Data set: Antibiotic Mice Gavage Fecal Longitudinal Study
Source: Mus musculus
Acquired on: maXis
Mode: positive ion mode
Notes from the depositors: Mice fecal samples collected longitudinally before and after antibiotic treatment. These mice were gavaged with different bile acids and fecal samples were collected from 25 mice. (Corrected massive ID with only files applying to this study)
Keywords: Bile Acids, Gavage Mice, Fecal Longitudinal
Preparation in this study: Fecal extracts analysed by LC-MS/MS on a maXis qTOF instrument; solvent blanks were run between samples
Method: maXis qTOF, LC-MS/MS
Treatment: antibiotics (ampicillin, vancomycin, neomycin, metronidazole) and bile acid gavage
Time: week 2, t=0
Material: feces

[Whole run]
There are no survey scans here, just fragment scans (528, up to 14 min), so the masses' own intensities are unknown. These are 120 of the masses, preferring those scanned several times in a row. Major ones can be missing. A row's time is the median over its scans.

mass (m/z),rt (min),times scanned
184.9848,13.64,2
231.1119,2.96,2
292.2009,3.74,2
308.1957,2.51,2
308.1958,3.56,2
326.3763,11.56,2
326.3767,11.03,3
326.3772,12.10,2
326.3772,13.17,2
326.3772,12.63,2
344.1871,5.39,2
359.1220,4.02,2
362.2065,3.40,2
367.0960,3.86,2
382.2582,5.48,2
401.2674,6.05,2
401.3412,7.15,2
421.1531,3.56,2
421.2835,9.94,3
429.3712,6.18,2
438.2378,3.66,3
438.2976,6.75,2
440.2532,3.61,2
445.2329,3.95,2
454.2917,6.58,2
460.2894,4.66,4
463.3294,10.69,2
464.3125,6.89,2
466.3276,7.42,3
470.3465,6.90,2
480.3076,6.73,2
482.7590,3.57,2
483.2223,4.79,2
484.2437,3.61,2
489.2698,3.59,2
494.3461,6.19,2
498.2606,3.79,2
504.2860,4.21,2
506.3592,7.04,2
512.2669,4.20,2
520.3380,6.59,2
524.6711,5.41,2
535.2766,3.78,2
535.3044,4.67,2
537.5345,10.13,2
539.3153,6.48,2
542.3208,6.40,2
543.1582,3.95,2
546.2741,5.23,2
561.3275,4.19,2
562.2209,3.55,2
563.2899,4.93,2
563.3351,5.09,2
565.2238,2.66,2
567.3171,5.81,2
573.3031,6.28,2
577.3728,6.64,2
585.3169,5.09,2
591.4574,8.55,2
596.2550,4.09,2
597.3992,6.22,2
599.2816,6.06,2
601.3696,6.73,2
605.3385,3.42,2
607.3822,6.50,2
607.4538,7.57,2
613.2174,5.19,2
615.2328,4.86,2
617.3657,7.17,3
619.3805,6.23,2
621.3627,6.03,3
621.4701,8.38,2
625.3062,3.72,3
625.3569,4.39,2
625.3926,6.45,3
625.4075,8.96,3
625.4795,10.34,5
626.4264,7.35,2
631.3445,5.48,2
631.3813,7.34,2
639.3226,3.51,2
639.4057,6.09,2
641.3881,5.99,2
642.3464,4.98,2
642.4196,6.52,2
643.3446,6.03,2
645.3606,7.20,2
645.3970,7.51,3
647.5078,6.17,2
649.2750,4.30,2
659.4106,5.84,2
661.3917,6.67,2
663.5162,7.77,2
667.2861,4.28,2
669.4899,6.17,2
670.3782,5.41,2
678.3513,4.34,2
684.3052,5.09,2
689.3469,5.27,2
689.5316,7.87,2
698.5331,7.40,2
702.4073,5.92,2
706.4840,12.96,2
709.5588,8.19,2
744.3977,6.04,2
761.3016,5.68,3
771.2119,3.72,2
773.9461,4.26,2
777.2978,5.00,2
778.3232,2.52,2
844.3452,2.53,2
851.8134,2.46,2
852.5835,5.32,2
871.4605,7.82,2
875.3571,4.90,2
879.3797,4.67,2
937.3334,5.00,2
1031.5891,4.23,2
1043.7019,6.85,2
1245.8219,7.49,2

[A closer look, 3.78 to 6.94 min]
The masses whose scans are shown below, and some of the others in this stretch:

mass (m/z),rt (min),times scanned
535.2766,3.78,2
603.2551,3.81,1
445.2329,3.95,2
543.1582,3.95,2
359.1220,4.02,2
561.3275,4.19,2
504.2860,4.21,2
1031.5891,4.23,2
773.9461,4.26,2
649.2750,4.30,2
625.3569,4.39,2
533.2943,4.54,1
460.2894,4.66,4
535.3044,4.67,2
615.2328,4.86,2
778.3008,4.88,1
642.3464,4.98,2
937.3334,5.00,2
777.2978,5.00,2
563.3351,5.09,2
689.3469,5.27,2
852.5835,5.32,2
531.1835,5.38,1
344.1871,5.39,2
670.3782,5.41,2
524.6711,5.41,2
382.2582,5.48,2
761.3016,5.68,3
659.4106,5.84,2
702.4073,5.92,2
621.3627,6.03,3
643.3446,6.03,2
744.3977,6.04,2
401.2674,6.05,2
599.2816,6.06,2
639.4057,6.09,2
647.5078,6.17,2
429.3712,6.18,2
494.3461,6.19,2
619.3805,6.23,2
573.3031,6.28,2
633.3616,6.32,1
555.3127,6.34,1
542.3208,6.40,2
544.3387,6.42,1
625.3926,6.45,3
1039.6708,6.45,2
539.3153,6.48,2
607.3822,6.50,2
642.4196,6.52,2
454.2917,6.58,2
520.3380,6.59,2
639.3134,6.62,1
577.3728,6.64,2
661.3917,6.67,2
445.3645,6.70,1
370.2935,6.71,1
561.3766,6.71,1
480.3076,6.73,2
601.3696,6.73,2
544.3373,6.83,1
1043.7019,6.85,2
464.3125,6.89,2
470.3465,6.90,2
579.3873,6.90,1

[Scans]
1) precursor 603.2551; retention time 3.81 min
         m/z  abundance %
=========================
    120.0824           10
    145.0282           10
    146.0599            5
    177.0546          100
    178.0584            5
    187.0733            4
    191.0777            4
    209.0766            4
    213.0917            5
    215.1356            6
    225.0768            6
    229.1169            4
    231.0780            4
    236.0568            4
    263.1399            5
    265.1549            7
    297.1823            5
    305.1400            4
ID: Likely formula C30H38N2O11 ([M+H]+, ion C30H39N2O11+). This scan alone may not settle the call. Estimated probability 0.86.
Possible structures for C30H38N2O11 [M+H]+ (probability): COc1cc(C=CC(=O)NCCCCNC(=O)C=Cc2ccc(OC3OC(CO)C(O)C(O)C3O)c(OC)c2)ccc1O (in silico) 0.13; not listed 0.87

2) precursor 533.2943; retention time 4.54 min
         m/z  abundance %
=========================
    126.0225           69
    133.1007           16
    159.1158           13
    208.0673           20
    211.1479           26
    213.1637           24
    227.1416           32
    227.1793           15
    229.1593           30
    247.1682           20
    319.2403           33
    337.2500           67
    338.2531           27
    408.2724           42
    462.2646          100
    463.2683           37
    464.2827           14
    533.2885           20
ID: Small ions: 159.1158 C12H15+, 133.1007 C10H13+. Formula: undetermined. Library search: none.

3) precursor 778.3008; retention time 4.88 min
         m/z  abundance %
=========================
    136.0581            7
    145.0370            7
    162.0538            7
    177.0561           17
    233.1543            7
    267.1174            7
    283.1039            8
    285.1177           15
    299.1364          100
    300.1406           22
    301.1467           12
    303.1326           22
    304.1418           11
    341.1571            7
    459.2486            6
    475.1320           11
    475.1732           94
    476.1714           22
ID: Tentative composition C39H45N4O13+. The selected precursor is its M+1 isotope peak. Estimated probability 0.52.

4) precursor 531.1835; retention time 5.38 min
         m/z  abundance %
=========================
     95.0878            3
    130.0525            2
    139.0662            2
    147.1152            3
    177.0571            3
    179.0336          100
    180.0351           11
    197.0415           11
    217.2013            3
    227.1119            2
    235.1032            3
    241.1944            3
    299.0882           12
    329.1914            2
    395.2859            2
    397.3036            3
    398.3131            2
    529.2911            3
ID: Likely formula C27H30O11 ([M+H]+, ion C27H31O11+). Estimated probability 0.70.

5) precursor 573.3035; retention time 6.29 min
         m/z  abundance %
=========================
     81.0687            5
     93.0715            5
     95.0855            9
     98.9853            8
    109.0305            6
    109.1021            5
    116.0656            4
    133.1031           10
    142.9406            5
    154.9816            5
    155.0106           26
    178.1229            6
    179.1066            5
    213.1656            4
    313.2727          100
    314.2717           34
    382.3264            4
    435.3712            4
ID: Likely the lipid LPI 16:0 (C25H49O12P, [M+H]+). Estimated probability 0.71.

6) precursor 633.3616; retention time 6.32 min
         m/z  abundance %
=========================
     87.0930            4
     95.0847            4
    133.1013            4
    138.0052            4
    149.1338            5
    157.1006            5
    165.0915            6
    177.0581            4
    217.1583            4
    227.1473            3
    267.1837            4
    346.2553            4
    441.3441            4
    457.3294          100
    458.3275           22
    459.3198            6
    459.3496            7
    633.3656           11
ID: Mass differences fit C6H8O6 to 457.3294. Likely formula C33H54O10 ([M+Na]+, ion C33H54NaO10+). This scan alone may not settle the call. Estimated probability 0.76.

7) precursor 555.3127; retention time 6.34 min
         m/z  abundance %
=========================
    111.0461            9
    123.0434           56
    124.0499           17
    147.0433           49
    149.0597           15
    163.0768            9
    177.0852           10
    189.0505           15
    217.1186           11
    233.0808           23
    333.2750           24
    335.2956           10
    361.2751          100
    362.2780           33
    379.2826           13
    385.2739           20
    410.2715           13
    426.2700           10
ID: Mass differences fit C6H8O6 to 379.2826. Tentative composition C27H48NaO10+. Estimated probability 0.53.

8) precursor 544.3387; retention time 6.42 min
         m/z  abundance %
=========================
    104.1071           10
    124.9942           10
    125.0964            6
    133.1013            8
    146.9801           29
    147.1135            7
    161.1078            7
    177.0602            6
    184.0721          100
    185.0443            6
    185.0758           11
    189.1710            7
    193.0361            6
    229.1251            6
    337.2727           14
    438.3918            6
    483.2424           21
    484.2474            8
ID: Likely formula C28H50NO7P ([M+H]+, ion C28H51NO7P+). Estimated probability 0.77.

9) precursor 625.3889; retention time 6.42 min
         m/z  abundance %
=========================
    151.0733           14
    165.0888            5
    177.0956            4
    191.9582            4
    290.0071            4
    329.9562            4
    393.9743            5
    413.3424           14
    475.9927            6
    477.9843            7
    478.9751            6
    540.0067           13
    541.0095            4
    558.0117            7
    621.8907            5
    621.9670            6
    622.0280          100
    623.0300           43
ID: Tentative composition C34H57O10+. This scan alone may not settle the call. Some main peaks are unassigned, so the spectrum may be mixed.

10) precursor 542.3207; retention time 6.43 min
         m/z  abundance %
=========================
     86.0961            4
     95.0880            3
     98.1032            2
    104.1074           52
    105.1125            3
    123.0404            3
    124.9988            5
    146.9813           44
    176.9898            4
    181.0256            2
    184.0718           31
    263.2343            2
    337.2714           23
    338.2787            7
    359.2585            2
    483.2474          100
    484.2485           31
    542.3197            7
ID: Mass differences fit C3H9N to 483.2474. Likely formula C26H50NO7P ([M+Na]+, ion C26H50NNaO7P+). Estimated probability 0.97. Class: Glycerophospholipids.

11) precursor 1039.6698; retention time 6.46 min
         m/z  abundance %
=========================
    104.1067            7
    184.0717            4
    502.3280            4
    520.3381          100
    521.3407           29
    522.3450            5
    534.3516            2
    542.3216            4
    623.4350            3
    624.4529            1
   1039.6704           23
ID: Comes out with scan 10, and together they fit one molecule, C26H50NO7P, as [M+Na]+ there and [2M+H]+ here. That would make the ion C52H101N2O14P2+.

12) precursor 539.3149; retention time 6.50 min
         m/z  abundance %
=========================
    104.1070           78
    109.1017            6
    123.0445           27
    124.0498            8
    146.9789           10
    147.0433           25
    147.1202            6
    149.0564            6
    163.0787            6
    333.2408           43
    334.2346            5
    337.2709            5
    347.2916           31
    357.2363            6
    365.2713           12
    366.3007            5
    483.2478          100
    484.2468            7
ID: Small ions: 123.0445 C7H7O2+, 109.1017 C8H13+, 104.1070 C5H14NO+. Formula: undetermined. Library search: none.

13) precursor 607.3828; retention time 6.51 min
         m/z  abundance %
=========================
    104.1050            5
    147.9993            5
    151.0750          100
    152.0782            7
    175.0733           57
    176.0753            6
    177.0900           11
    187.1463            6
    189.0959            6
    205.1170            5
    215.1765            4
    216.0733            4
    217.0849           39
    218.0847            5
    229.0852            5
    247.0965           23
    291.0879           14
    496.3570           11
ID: Tentative composition C34H55O9+. This scan alone may not settle the call. Estimated probability 0.78.

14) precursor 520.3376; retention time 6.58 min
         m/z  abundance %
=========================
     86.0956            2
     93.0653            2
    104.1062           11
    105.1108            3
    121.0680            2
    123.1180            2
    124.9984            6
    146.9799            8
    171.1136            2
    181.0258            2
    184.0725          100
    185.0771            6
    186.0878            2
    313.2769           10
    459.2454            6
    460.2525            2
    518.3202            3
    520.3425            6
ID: Tentatively the lipid LPC 18:2 (C26H50NO7P, [M+H]+). Estimated probability 0.53.

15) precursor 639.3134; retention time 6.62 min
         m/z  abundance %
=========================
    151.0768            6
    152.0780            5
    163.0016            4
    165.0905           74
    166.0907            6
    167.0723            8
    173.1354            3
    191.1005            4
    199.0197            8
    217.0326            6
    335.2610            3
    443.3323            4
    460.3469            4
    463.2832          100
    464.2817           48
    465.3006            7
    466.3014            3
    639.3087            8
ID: Mass differences fit C6H8O6 to 463.2832. Tentative composition C34H48NaO10+. Estimated probability 0.60.

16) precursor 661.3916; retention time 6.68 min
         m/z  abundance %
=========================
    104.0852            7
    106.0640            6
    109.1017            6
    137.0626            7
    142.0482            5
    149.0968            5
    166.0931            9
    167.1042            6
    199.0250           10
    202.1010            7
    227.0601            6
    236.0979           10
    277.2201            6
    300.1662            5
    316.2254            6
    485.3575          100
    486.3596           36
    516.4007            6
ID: Mass differences fit C6H8O6 to 485.3575. Tentative composition C35H58NaO10+. This scan alone may not settle the call. Estimated probability 0.78.

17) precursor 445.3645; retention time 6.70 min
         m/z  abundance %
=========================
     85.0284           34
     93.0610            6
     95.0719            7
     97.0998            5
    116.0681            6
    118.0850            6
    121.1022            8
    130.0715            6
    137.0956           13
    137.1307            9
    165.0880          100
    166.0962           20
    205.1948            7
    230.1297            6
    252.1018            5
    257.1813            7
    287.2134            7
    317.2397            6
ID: Tentative composition C29H49O3+. This scan alone may not settle the call. Some main peaks are unassigned, so the spectrum may be mixed.

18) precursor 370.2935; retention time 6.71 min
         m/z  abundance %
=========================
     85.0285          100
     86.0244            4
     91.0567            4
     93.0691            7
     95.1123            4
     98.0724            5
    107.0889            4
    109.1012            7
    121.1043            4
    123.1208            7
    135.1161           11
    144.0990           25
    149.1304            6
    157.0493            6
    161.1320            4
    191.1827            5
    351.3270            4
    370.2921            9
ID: Composition C21H40NO4+; not identified further. This scan alone may not settle the call. Estimated probability 0.96.

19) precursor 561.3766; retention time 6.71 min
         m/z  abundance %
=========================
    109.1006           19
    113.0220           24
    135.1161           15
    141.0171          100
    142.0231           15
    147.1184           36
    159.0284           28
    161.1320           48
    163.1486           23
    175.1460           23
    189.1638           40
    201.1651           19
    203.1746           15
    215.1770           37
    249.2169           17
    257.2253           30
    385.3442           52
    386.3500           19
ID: Mass differences fit C6H8O6 to 385.3442. Tentative composition C33H53O7+. Estimated probability 0.53.

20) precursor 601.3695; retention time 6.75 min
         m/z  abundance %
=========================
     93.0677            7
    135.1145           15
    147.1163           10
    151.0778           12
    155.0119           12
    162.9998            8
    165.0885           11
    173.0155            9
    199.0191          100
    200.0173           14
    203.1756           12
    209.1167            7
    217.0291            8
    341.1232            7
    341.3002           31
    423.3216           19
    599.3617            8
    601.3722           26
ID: Tentative composition C33H54NaO8+.

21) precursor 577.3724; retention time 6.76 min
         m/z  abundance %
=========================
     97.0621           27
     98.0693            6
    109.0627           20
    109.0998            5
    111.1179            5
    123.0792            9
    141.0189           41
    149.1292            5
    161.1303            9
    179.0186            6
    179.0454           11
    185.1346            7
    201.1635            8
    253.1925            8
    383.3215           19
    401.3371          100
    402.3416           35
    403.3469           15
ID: Composition C33H53O8+; not identified further. This scan alone may not settle the call. Some main peaks are unassigned, so the spectrum may be mixed.

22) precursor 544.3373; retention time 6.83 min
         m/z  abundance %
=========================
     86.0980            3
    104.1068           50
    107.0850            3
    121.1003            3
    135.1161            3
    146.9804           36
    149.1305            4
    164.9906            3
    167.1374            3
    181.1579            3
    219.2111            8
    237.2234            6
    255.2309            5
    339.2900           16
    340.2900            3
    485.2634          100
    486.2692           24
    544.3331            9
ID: Mass differences fit C3H9N to 485.2634. Likely formula C26H52NO7P ([M+Na]+, ion C26H52NNaO7P+). Estimated probability 0.94. Class: Glycerophospholipids.

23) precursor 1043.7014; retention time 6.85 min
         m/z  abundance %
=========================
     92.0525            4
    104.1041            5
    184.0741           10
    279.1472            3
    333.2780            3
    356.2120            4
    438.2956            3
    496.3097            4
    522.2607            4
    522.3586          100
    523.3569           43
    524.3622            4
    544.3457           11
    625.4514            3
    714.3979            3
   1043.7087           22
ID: Comes out with scan 22, and the two masses fit one molecule, C26H52NO7P, as [M+Na]+ there and [2M+H]+ here. The ion is then C52H105N2O14P2+.

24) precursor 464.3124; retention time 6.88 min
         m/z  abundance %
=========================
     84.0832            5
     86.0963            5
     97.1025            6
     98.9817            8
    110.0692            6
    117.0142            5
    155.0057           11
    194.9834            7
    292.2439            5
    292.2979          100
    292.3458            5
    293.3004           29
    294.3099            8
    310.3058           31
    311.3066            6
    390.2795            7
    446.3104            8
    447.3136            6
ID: Tentatively the lipid LPE O-18:2 (C23H46NO6P, [M+H]+). This scan alone may not settle the call. Estimated probability 0.60.

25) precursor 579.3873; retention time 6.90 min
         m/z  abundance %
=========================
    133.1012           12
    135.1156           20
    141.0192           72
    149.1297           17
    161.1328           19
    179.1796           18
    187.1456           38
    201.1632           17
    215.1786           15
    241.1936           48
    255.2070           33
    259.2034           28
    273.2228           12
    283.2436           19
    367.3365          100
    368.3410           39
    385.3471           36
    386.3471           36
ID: Composition C33H55O8+; not identified further. Estimated probability 0.97. Class: Steroids and steroid derivatives. This scan alone may not settle the call.

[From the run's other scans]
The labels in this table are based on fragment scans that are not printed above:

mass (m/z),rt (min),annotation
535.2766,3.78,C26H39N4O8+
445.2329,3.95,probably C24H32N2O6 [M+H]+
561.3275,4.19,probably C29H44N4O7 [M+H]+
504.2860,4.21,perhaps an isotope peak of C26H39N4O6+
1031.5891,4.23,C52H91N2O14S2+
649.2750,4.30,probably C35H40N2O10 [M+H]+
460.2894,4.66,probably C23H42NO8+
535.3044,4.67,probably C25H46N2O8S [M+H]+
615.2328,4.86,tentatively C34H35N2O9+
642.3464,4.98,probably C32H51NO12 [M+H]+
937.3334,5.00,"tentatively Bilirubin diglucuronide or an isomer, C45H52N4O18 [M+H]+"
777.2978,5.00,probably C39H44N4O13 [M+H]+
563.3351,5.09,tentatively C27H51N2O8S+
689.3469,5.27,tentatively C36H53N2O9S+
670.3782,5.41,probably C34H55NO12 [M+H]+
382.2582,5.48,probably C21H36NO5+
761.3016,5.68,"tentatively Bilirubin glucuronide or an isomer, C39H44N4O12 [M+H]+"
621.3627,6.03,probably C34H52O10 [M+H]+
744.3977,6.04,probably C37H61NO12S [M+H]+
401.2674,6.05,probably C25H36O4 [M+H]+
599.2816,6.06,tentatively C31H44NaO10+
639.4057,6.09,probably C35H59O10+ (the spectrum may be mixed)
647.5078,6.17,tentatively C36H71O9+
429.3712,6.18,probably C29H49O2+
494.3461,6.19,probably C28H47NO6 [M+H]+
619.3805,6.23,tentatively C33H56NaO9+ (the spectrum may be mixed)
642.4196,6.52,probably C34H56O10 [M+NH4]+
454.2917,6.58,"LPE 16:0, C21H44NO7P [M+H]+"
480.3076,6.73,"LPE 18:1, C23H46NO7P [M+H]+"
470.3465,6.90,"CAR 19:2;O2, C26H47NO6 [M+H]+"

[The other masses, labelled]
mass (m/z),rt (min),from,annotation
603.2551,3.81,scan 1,probably C30H38N2O11 [M+H]+
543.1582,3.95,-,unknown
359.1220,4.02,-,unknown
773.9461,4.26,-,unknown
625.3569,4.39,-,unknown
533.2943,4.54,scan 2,unknown
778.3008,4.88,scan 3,perhaps an isotope peak of C39H45N4O13+
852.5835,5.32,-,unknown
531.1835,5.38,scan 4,probably C27H30O11 [M+H]+
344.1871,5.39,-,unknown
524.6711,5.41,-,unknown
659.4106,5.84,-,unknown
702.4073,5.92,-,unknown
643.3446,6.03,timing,probably [M+Na]+ of the molecule that gives 621.3627 (C34H52O10)
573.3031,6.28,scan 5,"likely LPI 16:0, C25H49O12P [M+H]+"
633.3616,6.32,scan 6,probably C33H54O10 [M+Na]+
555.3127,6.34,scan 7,tentatively C27H48NaO10+
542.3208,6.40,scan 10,probably C26H50NO7P [M+Na]+
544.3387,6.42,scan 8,probably C28H50NO7P [M+H]+
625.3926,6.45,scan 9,tentatively C34H57O10+ (the spectrum may be mixed)
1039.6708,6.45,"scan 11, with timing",probably [2M+H]+ of the molecule that gives 542.3208 (C26H50NO7P)
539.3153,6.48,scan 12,unknown
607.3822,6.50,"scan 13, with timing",probably [M+H-H2O]+ of the molecule that gives 642.4196 (C34H56O10)
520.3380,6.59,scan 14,"tentatively LPC 18:2, C26H50NO7P [M+H]+"
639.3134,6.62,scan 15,tentatively C34H48NaO10+
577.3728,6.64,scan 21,probably C33H53O8+ (the spectrum may be mixed)
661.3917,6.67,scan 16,tentatively C35H58NaO10+
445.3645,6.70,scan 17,tentatively C29H49O3+ (the spectrum may be mixed)
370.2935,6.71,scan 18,probably C21H40NO4+
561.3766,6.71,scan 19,tentatively C33H53O7+
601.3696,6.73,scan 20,tentatively C33H54NaO8+
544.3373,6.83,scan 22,probably C26H52NO7P [M+Na]+
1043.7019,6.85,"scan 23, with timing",probably [2M+H]+ of the molecule that gives 544.3373 (C26H52NO7P)
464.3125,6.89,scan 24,"tentatively LPE O-18:2, C23H46NO6P [M+H]+"
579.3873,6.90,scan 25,probably C33H55O8+

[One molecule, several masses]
- At 6.03 min, 2 masses probably come from one molecule, C34H52O10: 621.3627 [M+H]+ and 643.3446 [M+Na]+.
- At 6.40 min, 2 masses probably come from one molecule, C26H50NO7P: 542.3208 [M+Na]+ and 1039.6708 [2M+H]+.
- At 6.52 min, 2 masses probably come from one molecule, C34H56O10: 642.4196 [M+NH4]+ and 607.3822 [M+H-H2O]+.
- At 6.83 min, 2 masses probably come from one molecule, C26H52NO7P: 544.3373 [M+Na]+ and 1043.7019 [2M+H]+.